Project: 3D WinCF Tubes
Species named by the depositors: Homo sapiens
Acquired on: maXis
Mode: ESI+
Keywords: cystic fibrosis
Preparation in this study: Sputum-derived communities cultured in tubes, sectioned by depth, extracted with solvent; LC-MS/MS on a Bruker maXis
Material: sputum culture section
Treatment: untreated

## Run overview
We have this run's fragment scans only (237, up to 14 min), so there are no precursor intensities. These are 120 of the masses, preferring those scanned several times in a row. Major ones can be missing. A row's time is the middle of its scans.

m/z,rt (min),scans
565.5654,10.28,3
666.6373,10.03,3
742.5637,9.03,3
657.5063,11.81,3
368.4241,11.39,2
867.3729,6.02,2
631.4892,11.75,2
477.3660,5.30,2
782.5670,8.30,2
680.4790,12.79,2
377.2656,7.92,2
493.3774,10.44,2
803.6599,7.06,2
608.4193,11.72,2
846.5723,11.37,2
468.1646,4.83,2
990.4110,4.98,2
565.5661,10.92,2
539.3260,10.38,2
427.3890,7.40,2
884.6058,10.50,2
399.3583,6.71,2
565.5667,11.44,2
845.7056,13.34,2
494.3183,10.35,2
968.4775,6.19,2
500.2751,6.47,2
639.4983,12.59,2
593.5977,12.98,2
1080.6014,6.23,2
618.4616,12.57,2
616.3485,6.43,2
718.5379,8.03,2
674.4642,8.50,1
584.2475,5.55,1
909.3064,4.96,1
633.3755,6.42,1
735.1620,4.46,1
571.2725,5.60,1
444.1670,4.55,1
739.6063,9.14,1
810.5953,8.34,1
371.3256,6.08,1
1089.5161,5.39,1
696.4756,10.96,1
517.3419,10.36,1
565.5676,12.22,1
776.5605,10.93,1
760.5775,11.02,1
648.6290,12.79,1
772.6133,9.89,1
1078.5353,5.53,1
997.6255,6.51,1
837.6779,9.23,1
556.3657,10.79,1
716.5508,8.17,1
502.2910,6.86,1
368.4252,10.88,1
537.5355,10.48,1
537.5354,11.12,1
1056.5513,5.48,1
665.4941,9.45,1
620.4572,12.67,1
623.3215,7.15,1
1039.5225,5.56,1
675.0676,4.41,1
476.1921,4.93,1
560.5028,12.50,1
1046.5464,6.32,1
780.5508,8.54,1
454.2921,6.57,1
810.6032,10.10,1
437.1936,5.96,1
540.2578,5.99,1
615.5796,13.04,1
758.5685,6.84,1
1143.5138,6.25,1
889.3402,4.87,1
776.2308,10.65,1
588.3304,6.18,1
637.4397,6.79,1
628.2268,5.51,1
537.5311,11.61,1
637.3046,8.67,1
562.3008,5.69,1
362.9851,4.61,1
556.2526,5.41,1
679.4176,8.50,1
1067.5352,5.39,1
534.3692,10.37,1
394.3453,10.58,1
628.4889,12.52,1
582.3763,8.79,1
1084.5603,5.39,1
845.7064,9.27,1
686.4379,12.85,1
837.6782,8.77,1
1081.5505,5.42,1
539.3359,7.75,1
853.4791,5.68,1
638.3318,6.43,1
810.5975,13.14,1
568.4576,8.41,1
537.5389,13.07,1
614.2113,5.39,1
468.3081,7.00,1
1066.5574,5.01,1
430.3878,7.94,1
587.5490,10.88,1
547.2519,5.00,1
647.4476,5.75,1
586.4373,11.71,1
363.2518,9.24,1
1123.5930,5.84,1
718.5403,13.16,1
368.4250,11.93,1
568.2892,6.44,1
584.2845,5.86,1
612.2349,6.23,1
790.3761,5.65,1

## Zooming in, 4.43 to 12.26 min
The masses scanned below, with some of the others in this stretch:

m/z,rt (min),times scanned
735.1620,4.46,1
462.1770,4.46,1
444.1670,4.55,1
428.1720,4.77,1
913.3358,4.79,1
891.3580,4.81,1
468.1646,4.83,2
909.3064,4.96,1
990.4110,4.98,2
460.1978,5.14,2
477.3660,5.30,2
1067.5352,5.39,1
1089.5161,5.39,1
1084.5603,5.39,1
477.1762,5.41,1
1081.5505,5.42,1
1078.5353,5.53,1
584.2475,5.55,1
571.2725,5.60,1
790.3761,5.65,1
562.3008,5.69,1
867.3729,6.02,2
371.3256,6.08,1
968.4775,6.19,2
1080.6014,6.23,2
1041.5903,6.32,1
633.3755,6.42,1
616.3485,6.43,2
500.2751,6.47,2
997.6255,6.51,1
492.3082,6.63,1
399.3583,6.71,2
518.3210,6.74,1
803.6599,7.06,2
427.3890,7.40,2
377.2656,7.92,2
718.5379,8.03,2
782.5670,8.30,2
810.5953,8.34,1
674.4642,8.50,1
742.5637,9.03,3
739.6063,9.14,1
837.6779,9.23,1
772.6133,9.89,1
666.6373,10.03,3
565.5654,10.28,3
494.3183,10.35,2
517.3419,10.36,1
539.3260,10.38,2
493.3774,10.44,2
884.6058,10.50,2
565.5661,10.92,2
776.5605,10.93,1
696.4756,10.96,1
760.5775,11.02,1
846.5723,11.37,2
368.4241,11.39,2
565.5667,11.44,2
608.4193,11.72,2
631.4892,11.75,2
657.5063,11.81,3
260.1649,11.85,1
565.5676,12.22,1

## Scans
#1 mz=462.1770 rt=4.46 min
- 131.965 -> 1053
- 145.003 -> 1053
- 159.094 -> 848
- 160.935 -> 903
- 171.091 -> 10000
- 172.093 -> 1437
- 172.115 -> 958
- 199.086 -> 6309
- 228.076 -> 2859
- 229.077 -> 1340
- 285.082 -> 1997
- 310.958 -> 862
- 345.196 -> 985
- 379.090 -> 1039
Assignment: Tentative composition C24H24N5O5+. Class: Diazanaphthalenes.
Structure candidates for C24H23N5O5 [M+H]+, most likely first: 3-hydroxyfumiquinazoline a, CC1NC2N(C1=O)c1ccccc1C2(O)CC1C(=O)NC(C)(O)c2nc3ccccc3c(=O)n21, p=0.29; other, p=0.71
Annotated peaks: 171.091 C11H11N2+; 199.086 C12H11N2O+; 228.076 C12H10N3O2+

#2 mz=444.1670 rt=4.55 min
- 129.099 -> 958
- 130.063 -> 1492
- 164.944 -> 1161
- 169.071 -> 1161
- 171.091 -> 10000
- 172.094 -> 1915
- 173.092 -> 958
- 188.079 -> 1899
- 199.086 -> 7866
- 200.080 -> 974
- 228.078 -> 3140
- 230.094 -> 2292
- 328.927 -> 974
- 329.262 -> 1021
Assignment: Likely formula C24H21N5O4 ([M+H]+, ion C24H22N5O4+).
Annotated peaks: 169.071 C6H9N4O2+; 171.091 C11H11N2+; 199.086 C12H11N2O+; 200.080 C11H10N3O+; 228.078 C17H10N+

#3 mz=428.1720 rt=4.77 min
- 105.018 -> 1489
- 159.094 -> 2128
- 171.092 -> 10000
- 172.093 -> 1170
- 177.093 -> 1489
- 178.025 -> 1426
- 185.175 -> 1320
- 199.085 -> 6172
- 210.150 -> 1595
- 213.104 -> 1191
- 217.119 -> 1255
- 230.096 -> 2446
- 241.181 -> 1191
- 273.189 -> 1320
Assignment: The ion is C24H22N5O3+. Class: Diazanaphthalenes.
Annotated peaks: 105.018 C4HN4+; 171.092 C11H11N2+; 178.025 C7H4N3O3+; 199.085 C12H11N2O+; 230.096 C17H12N+

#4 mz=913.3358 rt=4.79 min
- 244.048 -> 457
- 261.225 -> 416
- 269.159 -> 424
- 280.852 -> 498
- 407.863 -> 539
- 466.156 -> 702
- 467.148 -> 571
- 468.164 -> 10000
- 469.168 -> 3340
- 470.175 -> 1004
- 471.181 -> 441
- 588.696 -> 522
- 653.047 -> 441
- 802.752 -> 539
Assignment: [2M+Na]+ of C24H23N5O4; best candidate, uncertain: Fumiquinazoline a, CC1NC2N(C1=O)c1ccccc1C2(O)CC1C(O)=NC(C)c2nc3ccccc3c(=O)n21. Another ion of the same compound would help confirm this.

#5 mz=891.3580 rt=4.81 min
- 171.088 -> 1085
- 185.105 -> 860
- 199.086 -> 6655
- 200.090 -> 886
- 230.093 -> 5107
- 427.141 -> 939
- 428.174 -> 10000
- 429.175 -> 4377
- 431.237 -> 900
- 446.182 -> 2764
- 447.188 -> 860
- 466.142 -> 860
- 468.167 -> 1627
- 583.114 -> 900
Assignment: Elutes with scan 4, and the two masses fit one molecule, C24H23N5O4, as [2M+Na]+ there and [2M+H]+ here. So this ion is probably C48H47N10O8+.
Annotated peaks: 171.088 C6H11N4O2+; 199.086 C12H11N2O+

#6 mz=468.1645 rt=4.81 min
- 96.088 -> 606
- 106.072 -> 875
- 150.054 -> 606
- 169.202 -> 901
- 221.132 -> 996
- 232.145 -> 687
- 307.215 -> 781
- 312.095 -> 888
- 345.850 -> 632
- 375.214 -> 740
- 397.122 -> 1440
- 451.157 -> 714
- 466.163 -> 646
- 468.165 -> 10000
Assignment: Elutes with scan 4, and the two masses fit one molecule, C24H23N5O4, as [2M+Na]+ there and [M+Na]+ here. So this ion is probably C24H23N5NaO4+.

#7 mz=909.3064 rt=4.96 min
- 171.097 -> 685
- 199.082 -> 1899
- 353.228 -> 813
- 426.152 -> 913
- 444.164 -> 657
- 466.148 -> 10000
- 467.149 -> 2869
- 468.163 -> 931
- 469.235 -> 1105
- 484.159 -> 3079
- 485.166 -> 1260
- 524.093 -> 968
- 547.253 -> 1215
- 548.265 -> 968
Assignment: Tentative composition C48H42N10NaO8+. Another ion of the same compound would help confirm this.

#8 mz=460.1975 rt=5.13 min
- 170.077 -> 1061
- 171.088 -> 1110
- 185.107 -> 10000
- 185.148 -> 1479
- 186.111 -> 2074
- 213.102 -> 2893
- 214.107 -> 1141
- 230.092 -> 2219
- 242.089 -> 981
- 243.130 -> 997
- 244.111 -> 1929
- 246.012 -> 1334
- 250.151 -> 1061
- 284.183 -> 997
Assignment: Likely formula C25H25N5O4 ([M+H]+, ion C25H26N5O4+).
Structure candidates for C25H25N5O4 [M+H]+, most likely first: CC1NC(=O)C(CC2(O)c3ccccc3N3C(=O)C(C)(C)NC32)n2c1nc1ccccc1c2=O, p=0.19; CC1NC(=O)C(CC2(O)c3ccccc3N3C(=O)C(C)N(C)C32)n2c1nc1ccccc1c2=O (in silico), p=0.03; other, p=0.78
Annotated peaks: 185.107 C12H13N2+; 213.102 C13H13N2O+; 230.092 C12H12N3O2+; 242.089 C8H12N5O4+; 244.111 C18H14N+

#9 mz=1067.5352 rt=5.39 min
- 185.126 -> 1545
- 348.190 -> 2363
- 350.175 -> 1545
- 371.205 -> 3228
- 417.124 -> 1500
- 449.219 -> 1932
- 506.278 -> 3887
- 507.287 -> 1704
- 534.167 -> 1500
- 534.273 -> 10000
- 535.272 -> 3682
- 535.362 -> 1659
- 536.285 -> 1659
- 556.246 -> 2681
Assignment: Tentative composition C58H71N10O10+. Another ion of the same compound would help confirm this. Much of the strong signal is not assigned to this ion.

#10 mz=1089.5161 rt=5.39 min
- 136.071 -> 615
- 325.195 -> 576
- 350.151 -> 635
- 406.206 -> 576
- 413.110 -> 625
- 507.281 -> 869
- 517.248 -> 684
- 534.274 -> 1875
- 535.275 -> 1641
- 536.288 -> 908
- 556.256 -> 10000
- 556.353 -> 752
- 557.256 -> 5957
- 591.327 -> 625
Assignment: The ion is C58H70N10NaO10+. Another ion of the same compound would help confirm this. Much of the strong signal is not assigned to this ion.

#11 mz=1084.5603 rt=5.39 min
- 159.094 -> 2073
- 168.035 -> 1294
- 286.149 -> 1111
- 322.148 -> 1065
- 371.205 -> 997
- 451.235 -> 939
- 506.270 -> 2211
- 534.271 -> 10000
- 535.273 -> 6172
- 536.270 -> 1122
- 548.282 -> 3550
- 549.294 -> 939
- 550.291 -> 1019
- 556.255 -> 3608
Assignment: The ion is C58H74N11O10+. Another ion of the same compound would help confirm this. Much of the strong signal is not assigned to this ion.

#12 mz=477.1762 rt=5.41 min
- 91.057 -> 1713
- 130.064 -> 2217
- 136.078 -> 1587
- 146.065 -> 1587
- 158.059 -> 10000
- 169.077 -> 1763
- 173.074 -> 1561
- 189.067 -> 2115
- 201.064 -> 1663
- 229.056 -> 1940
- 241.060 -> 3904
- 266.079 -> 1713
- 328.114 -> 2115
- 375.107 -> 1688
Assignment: Likely C#CCN(Cc1ccc2nc(C)[nH]c(=O)c2c1)c1ccc(C(=O)NC(CCC(=O)O)C(=O)O)cc1 (C25H24N4O6, [M+H]+).
Structure candidates for C25H24N4O6 [M+H]+, most likely first: C#CCN(Cc1ccc2nc(C)[nH]c(=O)c2c1)c1ccc(C(=O)NC(CCC(=O)O)C(=O)O)cc1, p=0.73; other, p=0.27
Annotated peaks: 130.064 C9H8N+; 158.059 C10H8NO+; 201.064 C11H9N2O2+; 229.056 C7H9N4O5+; 241.060 C13H9N2O3+; 266.079 C16H12NO3+; 328.114 C18H18NO5+; 375.107 C20H15N4O4+

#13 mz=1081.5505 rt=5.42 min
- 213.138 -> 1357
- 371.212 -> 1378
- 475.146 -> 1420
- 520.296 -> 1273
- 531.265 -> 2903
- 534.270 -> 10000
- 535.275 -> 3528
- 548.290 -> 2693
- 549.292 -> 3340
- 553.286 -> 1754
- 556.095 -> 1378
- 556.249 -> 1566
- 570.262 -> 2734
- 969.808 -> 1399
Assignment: Tentative composition C59H73N10O10+. Much of the strong signal is not assigned to this ion.

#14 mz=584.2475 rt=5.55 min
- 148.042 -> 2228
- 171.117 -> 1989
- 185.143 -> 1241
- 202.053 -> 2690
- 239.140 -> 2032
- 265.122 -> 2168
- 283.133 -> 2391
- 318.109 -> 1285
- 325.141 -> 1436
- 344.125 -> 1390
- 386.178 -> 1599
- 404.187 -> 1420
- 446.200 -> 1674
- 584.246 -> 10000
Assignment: The ion is C31H38NO10+.
Annotated peaks: 171.117 C13H15+; 265.122 C18H17O2+; 283.133 C18H19O3+; 325.141 C20H21O4+; 344.125 C22H18NO3+; 386.178 C18H28NO8+; 404.187 C25H26NO4+; 446.200 C20H32NO10+; 584.246 C31H38NO10+ precursor

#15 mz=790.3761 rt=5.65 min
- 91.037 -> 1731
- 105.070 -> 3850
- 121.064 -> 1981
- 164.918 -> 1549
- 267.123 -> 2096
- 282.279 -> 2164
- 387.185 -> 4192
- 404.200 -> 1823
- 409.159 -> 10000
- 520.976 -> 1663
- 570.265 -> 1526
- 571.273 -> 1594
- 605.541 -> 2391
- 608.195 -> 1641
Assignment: Tentative composition C44H56NO12+. Another ion of the same compound would help confirm this.
Annotated peaks: 105.070 C8H9+; 121.064 C8H9O+; 267.123 C14H19O5+; 282.279 C18H36NO+; 387.185 C15H31O11+; 404.200 C29H26NO+; 409.159 C31H21O+; 570.265 C31H40NO9+; 571.273 C28H43O12+

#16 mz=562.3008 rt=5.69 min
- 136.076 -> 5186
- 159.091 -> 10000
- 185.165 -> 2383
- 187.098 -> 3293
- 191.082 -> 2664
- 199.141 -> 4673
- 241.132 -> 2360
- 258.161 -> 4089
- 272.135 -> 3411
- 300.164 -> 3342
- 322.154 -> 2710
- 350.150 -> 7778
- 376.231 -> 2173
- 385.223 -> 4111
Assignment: Tentative composition C31H40N5O5+.
Annotated peaks: 136.076 C8H10NO+; 159.091 C10H11N2+; 185.165 C10H21N2O+; 191.082 C10H11N2O2+; 241.132 C15H17N2O+; 272.135 C10H18N5O4+; 300.164 C12H22N5O4+; 322.154 C19H20N3O2+; 350.150 C20H20N3O3+; 376.231 C19H30N5O3+

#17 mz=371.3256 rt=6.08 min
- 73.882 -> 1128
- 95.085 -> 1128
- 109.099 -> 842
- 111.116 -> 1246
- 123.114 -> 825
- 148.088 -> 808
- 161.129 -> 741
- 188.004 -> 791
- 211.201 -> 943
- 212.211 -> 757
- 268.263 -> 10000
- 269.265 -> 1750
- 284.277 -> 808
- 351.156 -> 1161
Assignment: The ion is C21H43N2O3+.
Annotated peaks: 95.085 C7H11+; 111.116 C8H15+; 161.129 C7H17N2O2+; 268.263 C17H34NO+

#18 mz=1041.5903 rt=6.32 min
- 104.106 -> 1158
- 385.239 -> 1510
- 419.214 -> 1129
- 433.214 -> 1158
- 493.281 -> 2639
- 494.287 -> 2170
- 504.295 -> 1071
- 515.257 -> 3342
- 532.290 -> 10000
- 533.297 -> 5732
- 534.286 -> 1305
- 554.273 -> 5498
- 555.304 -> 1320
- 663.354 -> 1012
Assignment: By mass alone: 104.106 C5H14NO+. No confident formula. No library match.

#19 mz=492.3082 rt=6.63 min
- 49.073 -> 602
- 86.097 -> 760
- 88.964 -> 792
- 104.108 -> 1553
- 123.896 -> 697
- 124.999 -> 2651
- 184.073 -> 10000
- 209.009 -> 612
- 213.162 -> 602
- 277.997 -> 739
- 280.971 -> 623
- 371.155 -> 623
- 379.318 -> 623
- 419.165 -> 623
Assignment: LPC 16:2, C24H46NO7P, [M+H]+; lysophosphatidylcholine by its class-specific fragments.
Annotated peaks: 86.097 C5H12N+; 104.108 C5H14NO+; 124.999 C2H6O4P+; 184.073 C5H15NO4P+; 213.162 C16H21+

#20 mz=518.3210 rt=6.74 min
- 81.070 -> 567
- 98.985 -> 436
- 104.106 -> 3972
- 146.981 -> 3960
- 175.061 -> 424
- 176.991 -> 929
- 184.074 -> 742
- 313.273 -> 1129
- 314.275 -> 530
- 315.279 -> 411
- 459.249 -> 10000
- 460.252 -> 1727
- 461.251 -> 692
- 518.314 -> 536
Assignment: Lipid LPC 16:0 (C24H50NO7P, [M+Na]+); chains and positions are not fixed.
Annotated peaks: 81.070 C6H9+; 104.106 C5H14NO+; 146.981 C2H5NaO4P+; 176.991 C3H7NaO5P+; 313.273 C19H37O3+; 459.249 C21H41NaO7P+ (C3H9N lost); 518.314 C24H50NNaO7P+ precursor

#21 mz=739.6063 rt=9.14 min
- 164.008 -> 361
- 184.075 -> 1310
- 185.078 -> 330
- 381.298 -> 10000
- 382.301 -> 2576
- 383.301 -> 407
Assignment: The ion is C42H84NaO8+.

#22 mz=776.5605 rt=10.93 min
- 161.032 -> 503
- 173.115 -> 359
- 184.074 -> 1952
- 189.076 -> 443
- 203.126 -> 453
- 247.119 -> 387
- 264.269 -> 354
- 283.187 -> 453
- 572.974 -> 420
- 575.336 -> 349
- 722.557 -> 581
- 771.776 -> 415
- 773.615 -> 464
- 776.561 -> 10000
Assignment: Tentative composition C45H79NO7P+. A better scan would help confirm this.

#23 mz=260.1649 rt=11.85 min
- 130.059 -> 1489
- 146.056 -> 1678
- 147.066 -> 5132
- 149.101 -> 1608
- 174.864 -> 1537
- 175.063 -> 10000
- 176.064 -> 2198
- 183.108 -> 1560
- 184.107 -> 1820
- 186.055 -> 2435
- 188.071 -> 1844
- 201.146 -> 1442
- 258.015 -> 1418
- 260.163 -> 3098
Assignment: [M+H]+ of C16H21NO2; a weak lead is 2-heptyl-3-hydroxy-4(1H)-Quinolone, CCCCCCCc1nc2ccccc2c(O)c1O or something close to it. Much of the strong signal is not assigned to this ion.

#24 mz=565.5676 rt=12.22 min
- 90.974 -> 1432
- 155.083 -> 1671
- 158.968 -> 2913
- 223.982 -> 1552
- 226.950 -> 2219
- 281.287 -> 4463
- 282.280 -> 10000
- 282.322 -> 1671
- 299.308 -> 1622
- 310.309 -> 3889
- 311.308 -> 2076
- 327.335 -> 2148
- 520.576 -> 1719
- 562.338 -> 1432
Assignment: Tentative composition C36H73N2O2+. A better scan would help confirm this. Much of the strong signal is not assigned to this ion.

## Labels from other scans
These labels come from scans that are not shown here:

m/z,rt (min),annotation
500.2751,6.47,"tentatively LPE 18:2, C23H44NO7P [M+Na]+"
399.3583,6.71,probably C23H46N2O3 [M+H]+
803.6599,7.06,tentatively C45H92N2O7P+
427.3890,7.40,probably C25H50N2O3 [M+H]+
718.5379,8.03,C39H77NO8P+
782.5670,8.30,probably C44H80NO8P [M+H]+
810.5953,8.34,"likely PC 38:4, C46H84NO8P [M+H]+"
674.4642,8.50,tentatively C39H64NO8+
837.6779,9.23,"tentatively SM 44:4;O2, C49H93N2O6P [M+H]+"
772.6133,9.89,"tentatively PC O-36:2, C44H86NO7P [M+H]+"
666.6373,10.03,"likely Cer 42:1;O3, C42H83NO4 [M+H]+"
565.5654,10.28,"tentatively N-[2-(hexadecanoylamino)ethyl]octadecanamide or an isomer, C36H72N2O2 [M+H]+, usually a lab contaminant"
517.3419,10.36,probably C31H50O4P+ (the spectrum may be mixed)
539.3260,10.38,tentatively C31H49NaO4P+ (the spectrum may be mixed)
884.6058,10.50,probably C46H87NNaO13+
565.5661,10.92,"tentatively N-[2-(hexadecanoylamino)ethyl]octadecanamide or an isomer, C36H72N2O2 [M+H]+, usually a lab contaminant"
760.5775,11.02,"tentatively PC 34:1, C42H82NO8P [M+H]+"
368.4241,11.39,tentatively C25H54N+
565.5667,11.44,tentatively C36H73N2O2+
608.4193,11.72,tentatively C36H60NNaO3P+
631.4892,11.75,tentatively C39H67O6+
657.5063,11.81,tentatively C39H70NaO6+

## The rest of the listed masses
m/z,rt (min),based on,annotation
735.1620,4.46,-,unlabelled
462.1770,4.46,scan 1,tentatively C24H24N5O5+
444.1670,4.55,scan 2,probably C24H21N5O4 [M+H]+
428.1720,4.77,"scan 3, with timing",probably [M+H-H2O]+ of the molecule that gives 913.3358 (tentatively Fumiquinazoline a)
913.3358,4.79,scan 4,"tentatively Fumiquinazoline a, C24H23N5O4 [2M+Na]+"
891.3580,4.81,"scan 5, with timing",probably [2M+H]+ of the molecule that gives 913.3358 (tentatively Fumiquinazoline a)
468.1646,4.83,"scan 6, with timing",probably [M+Na]+ of the molecule that gives 913.3358 (tentatively Fumiquinazoline a)
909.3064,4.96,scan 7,tentatively C48H42N10NaO8+
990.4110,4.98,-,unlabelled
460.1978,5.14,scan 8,probably C25H25N5O4 [M+H]+
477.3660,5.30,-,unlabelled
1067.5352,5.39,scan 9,tentatively C58H71N10O10+ (the spectrum may be mixed)
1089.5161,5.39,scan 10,probably C58H70N10NaO10+ (the spectrum may be mixed)
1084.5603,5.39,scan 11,probably C58H74N11O10+ (the spectrum may be mixed)
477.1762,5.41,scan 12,"likely C#CCN(Cc1ccc2nc(C)[nH]c(=O)c2c1)c1ccc(C(=O)NC(CCC(=O)O)C(=O)O)cc1, C25H24N4O6 [M+H]+"
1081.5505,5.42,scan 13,tentatively C59H73N10O10+ (the spectrum may be mixed)
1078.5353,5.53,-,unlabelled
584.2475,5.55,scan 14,C31H38NO10+
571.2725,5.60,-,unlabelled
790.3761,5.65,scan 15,tentatively C44H56NO12+
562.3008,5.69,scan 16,tentatively C31H40N5O5+
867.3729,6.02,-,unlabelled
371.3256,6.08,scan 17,C21H43N2O3+
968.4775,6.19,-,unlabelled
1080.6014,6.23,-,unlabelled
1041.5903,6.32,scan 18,unlabelled
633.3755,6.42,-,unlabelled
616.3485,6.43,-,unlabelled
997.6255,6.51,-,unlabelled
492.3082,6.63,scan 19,"LPC 16:2, C24H46NO7P [M+H]+"
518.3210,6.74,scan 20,"LPC 16:0, C24H50NO7P [M+Na]+"
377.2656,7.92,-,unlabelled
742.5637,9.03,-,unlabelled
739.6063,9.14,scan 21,C42H84NaO8+
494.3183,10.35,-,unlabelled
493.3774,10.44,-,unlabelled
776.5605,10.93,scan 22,tentatively C45H79NO7P+
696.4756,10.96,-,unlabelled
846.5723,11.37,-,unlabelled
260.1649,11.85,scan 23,"tentatively 2-heptyl-3-hydroxy-4(1H)-Quinolone or an isomer, C16H21NO2 [M+H]+ (the spectrum may be mixed)"
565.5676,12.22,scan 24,tentatively C36H73N2O2+ (the spectrum may be mixed)

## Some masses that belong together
- At 4.79 min, 4 masses probably come from one molecule, tentatively Fumiquinazoline a (C24H23N5O4): 913.3358 [2M+Na]+, 468.1646 [M+Na]+, 428.1720 [M+H-H2O]+ and 891.3580 [2M+H]+.